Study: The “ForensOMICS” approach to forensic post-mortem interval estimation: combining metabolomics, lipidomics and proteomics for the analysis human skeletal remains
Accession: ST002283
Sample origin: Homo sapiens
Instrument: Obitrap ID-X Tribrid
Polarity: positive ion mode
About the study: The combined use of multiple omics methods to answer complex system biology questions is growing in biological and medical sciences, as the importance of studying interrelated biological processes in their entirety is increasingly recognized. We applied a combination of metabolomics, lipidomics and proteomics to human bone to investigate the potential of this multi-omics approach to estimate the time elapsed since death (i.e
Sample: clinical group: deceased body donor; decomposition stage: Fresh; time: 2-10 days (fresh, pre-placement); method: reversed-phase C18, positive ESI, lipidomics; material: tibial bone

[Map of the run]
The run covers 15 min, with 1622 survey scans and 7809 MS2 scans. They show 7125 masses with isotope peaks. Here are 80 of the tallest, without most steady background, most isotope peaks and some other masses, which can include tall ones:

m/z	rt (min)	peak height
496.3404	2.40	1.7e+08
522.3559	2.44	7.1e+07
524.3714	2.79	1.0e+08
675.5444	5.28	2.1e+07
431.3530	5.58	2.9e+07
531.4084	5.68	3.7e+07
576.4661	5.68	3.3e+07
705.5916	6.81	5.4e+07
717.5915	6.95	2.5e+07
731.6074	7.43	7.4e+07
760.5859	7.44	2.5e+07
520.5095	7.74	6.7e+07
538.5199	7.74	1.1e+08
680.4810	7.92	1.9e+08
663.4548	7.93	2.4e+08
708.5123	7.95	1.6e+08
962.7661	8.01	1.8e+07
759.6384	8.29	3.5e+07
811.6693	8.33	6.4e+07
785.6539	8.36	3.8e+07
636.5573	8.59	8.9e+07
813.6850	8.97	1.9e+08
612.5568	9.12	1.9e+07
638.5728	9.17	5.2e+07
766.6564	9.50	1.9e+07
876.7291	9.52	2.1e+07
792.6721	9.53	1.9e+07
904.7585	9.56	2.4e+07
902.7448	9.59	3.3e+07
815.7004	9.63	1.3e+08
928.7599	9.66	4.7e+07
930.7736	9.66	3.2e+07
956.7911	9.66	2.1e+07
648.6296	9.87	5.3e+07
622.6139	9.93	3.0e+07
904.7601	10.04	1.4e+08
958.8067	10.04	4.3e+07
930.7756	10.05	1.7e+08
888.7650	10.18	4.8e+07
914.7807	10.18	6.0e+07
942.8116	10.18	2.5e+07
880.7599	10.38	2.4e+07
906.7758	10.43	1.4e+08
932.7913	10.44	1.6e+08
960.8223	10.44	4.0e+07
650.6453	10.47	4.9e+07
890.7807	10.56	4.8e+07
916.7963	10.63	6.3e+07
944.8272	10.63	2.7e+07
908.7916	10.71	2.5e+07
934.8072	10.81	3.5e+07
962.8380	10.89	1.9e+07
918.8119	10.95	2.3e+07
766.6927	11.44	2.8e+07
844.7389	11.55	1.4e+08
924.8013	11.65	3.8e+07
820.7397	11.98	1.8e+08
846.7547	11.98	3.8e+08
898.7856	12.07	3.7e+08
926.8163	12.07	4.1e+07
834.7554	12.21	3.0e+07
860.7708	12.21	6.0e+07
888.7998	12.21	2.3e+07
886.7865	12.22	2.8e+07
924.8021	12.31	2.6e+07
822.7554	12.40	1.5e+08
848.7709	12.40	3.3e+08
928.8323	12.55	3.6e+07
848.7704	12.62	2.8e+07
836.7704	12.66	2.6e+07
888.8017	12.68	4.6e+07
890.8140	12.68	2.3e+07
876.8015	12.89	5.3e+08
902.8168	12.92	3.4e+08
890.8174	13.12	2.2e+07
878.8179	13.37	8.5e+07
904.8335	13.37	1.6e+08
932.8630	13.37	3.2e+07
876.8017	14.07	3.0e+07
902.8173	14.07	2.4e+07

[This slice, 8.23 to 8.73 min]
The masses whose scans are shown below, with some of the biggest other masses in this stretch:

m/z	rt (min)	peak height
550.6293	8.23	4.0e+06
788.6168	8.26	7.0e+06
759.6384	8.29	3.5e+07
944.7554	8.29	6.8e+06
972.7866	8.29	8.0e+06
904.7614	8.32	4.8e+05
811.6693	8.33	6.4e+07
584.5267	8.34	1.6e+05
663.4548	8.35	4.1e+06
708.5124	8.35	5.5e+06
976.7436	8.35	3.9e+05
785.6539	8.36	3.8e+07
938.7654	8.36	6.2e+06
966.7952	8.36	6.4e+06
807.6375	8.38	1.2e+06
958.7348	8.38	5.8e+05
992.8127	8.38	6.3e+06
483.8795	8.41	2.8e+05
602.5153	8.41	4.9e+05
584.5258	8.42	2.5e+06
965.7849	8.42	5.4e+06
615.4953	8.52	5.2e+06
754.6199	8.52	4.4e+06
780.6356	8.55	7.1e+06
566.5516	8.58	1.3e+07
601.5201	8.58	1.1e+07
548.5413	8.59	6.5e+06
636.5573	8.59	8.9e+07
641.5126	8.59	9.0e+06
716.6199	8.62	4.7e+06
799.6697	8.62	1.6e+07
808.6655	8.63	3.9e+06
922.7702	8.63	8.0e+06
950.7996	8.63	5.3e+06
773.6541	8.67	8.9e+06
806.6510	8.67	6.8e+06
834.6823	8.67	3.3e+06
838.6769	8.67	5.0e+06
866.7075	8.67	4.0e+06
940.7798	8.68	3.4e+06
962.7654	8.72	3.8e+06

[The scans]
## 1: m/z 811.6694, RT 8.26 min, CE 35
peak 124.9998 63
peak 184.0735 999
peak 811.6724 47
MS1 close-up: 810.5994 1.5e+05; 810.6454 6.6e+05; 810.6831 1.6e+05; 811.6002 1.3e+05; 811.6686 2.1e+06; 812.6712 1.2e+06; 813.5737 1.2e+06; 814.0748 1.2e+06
Likely formula C47H91N2O6P ([M+H]+, ion C47H92N2O6P+). Estimated probability 0.92.
Peaks:
- m/z 124.9998 C2H6O4P+
- m/z 184.0735 C5H15NO4P+
- m/z 811.6724 C47H92N2O6P+ (precursor)

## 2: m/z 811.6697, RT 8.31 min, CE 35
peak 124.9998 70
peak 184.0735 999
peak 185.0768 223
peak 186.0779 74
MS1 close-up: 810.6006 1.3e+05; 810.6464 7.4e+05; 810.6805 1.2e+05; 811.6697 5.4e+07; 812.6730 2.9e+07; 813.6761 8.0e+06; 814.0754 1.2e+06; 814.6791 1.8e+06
[M+H]+ of SM 42:3;O2, C47H91N2O6P (rule-based lipid annotation). Sum composition; the individual chains are not resolved.
Peaks:
- m/z 124.9998 C2H6O4P+
- m/z 184.0735 C5H15NO4P+

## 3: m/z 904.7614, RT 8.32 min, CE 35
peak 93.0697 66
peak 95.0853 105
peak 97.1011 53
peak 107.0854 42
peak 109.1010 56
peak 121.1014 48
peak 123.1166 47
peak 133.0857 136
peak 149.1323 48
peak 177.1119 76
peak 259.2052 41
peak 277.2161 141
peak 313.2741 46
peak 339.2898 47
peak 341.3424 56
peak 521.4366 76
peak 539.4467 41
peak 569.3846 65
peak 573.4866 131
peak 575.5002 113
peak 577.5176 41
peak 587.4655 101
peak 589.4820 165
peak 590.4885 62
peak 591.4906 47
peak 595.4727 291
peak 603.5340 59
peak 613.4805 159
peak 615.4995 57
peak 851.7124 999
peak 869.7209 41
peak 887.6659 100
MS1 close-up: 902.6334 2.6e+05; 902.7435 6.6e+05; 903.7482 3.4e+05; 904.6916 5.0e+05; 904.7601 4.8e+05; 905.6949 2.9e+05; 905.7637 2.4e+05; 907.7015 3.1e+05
Tentative composition C55H102NO8+. The spectrum may be mixed.
Peaks:
- m/z 93.0697 C7H9+
- m/z 95.0853 C7H11+
- m/z 97.1011 C7H13+
- m/z 107.0854 C8H11+
- m/z 109.1010 C8H13+
- m/z 121.1014 C9H13+
- m/z 123.1166 C9H15+
- m/z 149.1323 C11H17+
- m/z 259.2052 C18H27O+
- m/z 277.2161 C18H29O2+
- m/z 313.2741 C19H37O3+
- m/z 339.2898 C21H39O3+
- m/z 341.3424 C22H45O2+
- m/z 573.4866 C37H65O4+
- m/z 577.5176 C37H69O4+
- m/z 587.4655 C37H63O5+
- m/z 589.4820 C37H65O5+
- m/z 603.5340 C39H71O4+
- m/z 615.4995 C39H67O5+
- m/z 851.7124 C55H95O6+ (loss of 2 H2O + NH3)
- m/z 869.7209 C55H97O7+ (loss of H2O + NH3)

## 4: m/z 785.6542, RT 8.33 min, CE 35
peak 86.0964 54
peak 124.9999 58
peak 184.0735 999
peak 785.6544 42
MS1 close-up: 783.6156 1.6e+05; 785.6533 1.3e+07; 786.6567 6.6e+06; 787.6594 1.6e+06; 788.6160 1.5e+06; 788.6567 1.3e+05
Lipid SM 40:2;O2 (C45H89N2O6P, [M+H]+); chains and positions are not fixed. Estimated probability 0.97.
Peaks:
- m/z 86.0964 C5H12N+
- m/z 124.9999 C2H6O4P+
- m/z 184.0735 C5H15NO4P+
- m/z 785.6544 C45H90N2O6P+ (precursor)

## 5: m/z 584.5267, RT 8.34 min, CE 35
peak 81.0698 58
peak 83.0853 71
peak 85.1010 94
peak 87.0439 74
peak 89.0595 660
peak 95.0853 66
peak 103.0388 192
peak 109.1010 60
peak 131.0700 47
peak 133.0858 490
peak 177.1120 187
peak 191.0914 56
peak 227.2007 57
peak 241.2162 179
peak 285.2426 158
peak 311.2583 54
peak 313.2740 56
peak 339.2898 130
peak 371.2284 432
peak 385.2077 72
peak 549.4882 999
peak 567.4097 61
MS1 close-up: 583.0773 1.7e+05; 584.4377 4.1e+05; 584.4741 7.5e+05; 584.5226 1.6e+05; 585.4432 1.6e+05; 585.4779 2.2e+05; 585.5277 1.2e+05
Likely formula C35H66O5 ([M+NH4]+, ion C35H70NO5+). Estimated probability 0.99.
Peaks:
- m/z 81.0698 C6H9+
- m/z 83.0853 C6H11+
- m/z 85.1010 C6H13+
- m/z 87.0439 C4H7O2+
- m/z 95.0853 C7H11+
- m/z 103.0388 C4H7O3+
- m/z 109.1010 C8H13+
- m/z 131.0700 C6H11O3+
- m/z 191.0914 C8H15O5+
- m/z 227.2007 C14H27O2+
- m/z 241.2162 C15H29O2+
- m/z 285.2426 C17H33O3+
- m/z 311.2583 C19H35O3+
- m/z 313.2740 C19H37O3+
- m/z 339.2898 C21H39O3+
- m/z 549.4882 C35H65O4+ (loss of H2O + NH3)

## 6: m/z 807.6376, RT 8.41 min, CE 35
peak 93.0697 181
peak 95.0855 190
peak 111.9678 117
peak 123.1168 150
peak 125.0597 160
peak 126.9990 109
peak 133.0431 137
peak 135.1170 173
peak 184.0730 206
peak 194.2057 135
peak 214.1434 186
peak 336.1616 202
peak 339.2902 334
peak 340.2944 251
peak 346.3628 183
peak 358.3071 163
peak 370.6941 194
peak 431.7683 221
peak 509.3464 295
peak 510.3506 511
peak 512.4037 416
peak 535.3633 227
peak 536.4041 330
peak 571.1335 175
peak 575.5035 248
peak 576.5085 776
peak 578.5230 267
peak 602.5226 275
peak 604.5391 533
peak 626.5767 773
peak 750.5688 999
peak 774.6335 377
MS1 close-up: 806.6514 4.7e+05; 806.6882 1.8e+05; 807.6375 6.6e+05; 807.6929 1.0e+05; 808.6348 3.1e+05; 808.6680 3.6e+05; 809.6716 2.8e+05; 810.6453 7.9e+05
Comes out with scan 4, and together they fit one molecule, C45H89N2O6P, as [M+H]+ there and [M+Na]+ here. That would make the ion C45H89N2NaO6P+.

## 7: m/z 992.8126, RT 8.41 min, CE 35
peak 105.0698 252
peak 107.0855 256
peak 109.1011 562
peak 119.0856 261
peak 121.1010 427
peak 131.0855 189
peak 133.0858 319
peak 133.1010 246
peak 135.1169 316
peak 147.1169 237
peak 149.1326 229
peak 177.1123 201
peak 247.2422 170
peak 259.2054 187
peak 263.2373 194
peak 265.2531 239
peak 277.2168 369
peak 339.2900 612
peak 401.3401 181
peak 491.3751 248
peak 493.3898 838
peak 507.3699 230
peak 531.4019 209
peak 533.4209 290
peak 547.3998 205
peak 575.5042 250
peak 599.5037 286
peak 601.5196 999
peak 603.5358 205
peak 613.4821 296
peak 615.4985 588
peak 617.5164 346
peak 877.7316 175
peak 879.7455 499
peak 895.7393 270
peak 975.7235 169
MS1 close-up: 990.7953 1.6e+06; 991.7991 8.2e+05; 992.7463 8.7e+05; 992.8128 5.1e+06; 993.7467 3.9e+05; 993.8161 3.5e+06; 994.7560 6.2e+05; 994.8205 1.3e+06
Low-mass fragments fit 149.1326 C11H17+, 147.1169 C11H15+, 135.1169 C10H15+, 133.1010 C10H13+, 133.0858 C6H13O3+, 131.0855 C10H11+, 121.1010 C9H13+, 119.0856 C9H11+, 109.1011 C8H13+, 107.0855 C8H11+, 105.0698 C8H9+. Possible markers: 133.0858 (polyethylene glycol unit).

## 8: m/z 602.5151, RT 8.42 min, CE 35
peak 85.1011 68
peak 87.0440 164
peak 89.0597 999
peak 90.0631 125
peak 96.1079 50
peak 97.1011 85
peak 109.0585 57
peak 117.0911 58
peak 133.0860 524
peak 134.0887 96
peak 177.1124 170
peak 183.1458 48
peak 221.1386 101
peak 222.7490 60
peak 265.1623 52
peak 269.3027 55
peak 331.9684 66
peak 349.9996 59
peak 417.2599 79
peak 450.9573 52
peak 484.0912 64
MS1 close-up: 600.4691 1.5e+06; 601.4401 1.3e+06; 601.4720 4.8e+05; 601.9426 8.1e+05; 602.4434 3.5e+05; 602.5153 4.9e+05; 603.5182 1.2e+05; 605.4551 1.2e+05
Low-mass fragments fit 133.0860 C6H13O3+, 117.0911 C6H13O2+, 97.1011 C7H13+, 89.0597 C4H9O2+, 87.0440 C4H7O2+, 85.1011 C6H13+. Possible markers: 133.0860 (polyethylene glycol unit), 89.0597 (polyethylene glycol unit). The spectrum may be mixed.

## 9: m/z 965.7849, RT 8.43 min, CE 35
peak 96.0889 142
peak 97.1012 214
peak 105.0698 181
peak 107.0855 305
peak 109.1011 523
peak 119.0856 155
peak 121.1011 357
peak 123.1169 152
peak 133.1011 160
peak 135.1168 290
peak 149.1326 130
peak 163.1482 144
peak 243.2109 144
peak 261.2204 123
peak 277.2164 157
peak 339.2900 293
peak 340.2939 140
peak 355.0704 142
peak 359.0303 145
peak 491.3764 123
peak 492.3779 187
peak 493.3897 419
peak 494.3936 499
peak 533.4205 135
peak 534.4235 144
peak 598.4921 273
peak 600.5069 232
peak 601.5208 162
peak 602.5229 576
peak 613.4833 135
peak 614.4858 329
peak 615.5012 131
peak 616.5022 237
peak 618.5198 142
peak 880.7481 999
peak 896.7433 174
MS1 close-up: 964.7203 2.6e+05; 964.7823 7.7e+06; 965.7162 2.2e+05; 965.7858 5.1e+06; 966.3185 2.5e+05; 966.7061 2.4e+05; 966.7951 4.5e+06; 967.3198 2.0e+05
Low-mass fragments fit 163.1482 C12H19+, 149.1326 C11H17+, 135.1168 C10H15+, 133.1011 C10H13+, 123.1169 C9H15+, 121.1011 C9H13+, 119.0856 C9H11+, 109.1011 C8H13+, 107.0855 C8H11+, 105.0698 C8H9+, 97.1012 C7H13+.

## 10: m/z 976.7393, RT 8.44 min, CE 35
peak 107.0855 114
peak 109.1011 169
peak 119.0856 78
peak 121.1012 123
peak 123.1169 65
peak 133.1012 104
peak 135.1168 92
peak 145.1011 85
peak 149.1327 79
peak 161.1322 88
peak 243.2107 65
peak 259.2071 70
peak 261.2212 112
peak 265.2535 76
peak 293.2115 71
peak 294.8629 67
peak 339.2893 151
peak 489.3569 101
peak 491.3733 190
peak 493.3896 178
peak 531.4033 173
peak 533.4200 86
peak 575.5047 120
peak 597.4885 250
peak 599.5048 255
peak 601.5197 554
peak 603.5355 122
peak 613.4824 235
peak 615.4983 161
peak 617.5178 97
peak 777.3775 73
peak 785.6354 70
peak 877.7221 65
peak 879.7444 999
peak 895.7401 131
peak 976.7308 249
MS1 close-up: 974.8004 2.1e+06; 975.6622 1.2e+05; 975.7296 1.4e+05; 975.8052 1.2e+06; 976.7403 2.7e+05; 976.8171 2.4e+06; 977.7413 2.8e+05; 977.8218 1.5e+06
Low-mass fragments fit 161.1322 C12H17+, 149.1327 C11H17+, 145.1011 C11H13+, 135.1168 C10H15+, 133.1012 C10H13+, 123.1169 C9H15+, 121.1012 C9H13+, 119.0856 C9H11+, 109.1011 C8H13+, 107.0855 C8H11+. The spectrum may be mixed.

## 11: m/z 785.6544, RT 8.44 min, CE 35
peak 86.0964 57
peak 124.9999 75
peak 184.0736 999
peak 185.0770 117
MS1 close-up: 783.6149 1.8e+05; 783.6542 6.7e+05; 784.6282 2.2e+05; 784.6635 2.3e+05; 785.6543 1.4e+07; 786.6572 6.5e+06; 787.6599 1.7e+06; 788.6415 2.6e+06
sphingomyelin; SM 40:2;O2; C45H89N2O6P; [M+H]+.
Peaks:
- m/z 86.0964 C5H12N+
- m/z 124.9999 C2H6O4P+
- m/z 184.0736 C5H15NO4P+

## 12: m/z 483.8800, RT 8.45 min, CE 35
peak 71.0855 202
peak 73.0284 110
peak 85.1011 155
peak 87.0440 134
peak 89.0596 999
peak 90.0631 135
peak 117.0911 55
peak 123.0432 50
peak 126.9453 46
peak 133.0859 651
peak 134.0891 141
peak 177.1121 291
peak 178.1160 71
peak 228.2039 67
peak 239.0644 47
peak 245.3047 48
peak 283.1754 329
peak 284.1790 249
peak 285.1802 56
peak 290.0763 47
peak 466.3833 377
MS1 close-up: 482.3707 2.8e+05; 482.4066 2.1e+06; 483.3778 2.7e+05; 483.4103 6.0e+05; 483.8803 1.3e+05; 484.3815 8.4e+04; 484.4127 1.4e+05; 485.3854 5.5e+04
Low-mass fragments fit 133.0859 C6H13O3+, 117.0911 C6H13O2+, 89.0596 C4H9O2+, 87.0440 C4H7O2+, 85.1011 C6H13+, 73.0284 C3H5O2+, 71.0855 C5H11+. Possible markers: 133.0859 (polyethylene glycol unit), 89.0596 (polyethylene glycol unit). The spectrum may be mixed.

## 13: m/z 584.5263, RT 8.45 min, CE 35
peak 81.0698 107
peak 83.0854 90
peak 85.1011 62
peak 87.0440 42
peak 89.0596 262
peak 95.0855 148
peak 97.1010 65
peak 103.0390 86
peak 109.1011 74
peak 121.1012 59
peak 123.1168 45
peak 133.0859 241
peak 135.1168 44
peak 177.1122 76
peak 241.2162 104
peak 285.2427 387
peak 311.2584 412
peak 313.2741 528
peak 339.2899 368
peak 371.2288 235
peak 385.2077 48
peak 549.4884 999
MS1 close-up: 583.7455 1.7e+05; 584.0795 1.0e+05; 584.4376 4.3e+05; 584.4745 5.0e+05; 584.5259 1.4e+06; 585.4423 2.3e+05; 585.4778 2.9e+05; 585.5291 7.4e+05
[M+NH4]+ of DG 32:1, C35H66O5 (rule-based lipid annotation).
Peaks:
- m/z 81.0698 C6H9+
- m/z 83.0854 C6H11+
- m/z 85.1011 C6H13+
- m/z 87.0440 C4H7O2+
- m/z 95.0855 C7H11+
- m/z 97.1010 C7H13+
- m/z 103.0390 C4H7O3+
- m/z 109.1011 C8H13+
- m/z 121.1012 C9H13+
- m/z 123.1168 C9H15+
- m/z 135.1168 C10H15+
- m/z 241.2162 C15H29O2+
- m/z 285.2427 C17H33O3+
- m/z 311.2584 C19H35O3+
- m/z 313.2741 C19H37O3+
- m/z 339.2899 C21H39O3+
- m/z 549.4884 C35H65O4+ (loss of H2O + NH3)

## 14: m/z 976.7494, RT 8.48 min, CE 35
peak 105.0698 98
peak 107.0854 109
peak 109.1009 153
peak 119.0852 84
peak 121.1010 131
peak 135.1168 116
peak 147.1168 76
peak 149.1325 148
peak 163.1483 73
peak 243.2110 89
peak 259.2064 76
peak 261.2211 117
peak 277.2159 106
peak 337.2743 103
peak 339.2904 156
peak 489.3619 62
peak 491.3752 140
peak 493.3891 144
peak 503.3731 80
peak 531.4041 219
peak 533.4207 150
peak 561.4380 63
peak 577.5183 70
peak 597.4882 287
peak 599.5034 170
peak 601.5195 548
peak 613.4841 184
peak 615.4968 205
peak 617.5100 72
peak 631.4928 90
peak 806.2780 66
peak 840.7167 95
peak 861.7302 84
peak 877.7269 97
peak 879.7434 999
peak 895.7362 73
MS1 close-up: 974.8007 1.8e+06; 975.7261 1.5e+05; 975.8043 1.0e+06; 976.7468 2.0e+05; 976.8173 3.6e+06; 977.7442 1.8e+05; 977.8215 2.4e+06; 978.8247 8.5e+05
Low-mass fragments fit 163.1483 C12H19+, 149.1325 C11H17+, 147.1168 C11H15+, 135.1168 C10H15+, 121.1010 C9H13+, 119.0852 C9H11+, 109.1009 C8H13+, 107.0854 C8H11+, 105.0698 C8H9+. The spectrum may be mixed.

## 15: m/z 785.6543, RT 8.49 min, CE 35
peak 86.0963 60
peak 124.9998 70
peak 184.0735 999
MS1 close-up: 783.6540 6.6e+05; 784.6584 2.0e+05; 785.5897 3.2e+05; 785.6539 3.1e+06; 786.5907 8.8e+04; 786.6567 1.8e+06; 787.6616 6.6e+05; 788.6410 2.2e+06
Lipid SM 40:2;O2 (C45H89N2O6P, [M+H]+); chains and positions are not fixed. Estimated probability 0.97.
Peaks:
- m/z 86.0963 C5H12N+
- m/z 124.9998 C2H6O4P+
- m/z 184.0735 C5H15NO4P+

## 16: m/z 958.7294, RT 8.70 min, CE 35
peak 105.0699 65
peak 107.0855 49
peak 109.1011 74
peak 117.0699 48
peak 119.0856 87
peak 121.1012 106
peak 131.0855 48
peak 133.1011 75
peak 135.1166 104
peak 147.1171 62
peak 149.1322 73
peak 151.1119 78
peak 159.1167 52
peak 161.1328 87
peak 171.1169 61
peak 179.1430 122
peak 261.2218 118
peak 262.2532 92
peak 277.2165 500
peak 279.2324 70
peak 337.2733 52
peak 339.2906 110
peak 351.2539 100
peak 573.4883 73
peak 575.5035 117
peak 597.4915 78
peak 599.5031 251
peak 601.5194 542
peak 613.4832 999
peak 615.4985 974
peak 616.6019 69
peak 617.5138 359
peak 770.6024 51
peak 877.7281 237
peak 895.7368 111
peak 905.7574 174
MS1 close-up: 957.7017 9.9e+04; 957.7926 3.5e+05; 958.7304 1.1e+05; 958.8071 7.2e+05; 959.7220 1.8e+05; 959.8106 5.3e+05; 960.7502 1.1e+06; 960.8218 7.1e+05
Low-mass fragments fit 171.1169 C13H15+, 161.1328 C12H17+, 159.1167 C12H15+, 151.1119 C10H15O+, 149.1322 C11H17+, 147.1171 C11H15+, 135.1166 C10H15+, 133.1011 C10H13+, 121.1012 C9H13+, 119.0856 C9H11+, 109.1011 C8H13+, 105.0699 C8H9+. The spectrum may be mixed.

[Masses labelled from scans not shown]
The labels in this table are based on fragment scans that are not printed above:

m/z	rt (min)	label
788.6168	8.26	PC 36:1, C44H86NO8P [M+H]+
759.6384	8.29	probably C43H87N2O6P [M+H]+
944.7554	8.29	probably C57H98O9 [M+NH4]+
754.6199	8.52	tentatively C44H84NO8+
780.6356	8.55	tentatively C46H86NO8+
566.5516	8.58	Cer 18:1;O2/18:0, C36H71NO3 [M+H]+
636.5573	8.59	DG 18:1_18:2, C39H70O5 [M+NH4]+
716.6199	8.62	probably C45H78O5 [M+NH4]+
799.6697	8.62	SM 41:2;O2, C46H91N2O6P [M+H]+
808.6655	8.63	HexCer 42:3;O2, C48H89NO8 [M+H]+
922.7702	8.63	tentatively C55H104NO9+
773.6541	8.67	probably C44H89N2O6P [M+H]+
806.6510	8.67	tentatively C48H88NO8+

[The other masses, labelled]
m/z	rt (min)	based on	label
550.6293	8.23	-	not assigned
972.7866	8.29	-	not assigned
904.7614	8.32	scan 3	tentatively C55H102NO8+ (the spectrum may be mixed)
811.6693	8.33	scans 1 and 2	SM 42:3;O2, C47H91N2O6P [M+H]+
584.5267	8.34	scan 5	probably C35H66O5 [M+NH4]+
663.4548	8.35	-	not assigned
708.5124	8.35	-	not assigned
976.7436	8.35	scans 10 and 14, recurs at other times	not assigned (perhaps background, or a peak's tail)
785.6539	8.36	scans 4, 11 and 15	SM 40:2;O2, C45H89N2O6P [M+H]+
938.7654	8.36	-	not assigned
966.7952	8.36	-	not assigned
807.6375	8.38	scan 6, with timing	probably [M+Na]+ of the molecule that gives 785.6539 (SM 40:2;O2)
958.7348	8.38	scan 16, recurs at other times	not assigned (perhaps background, or a peak's tail)
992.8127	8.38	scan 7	not assigned
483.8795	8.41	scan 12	not assigned
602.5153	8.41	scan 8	not assigned
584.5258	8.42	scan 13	DG 32:1, C35H66O5 [M+NH4]+
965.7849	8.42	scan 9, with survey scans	probably an isotope peak of 964.7814
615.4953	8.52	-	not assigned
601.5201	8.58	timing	probably [M+H-H2O]+ of the molecule that gives 636.5573 (DG 18:1_18:2)
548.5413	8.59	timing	probably [M+H-H2O]+ of the molecule that gives 566.5516 (Cer 18:1;O2/18:0)
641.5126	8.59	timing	probably [M+Na]+ of the molecule that gives 636.5573 (DG 18:1_18:2)
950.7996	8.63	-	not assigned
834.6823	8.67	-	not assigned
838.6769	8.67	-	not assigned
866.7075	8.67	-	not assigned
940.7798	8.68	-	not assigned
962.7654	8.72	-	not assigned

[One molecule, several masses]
- At 8.36 min, 2 masses probably come from one molecule, SM 40:2;O2 (C45H89N2O6P): 785.6539 [M+H]+ and 807.6375 [M+Na]+.
- At 8.58 min, 2 masses probably come from one molecule, Cer 18:1;O2/18:0 (C36H71NO3): 566.5516 [M+H]+ and 548.5413 [M+H-H2O]+.
- At 8.59 min, 3 masses probably come from one molecule, DG 18:1_18:2 (C39H70O5): 636.5573 [M+NH4]+, 641.5126 [M+Na]+ and 601.5201 [M+H-H2O]+.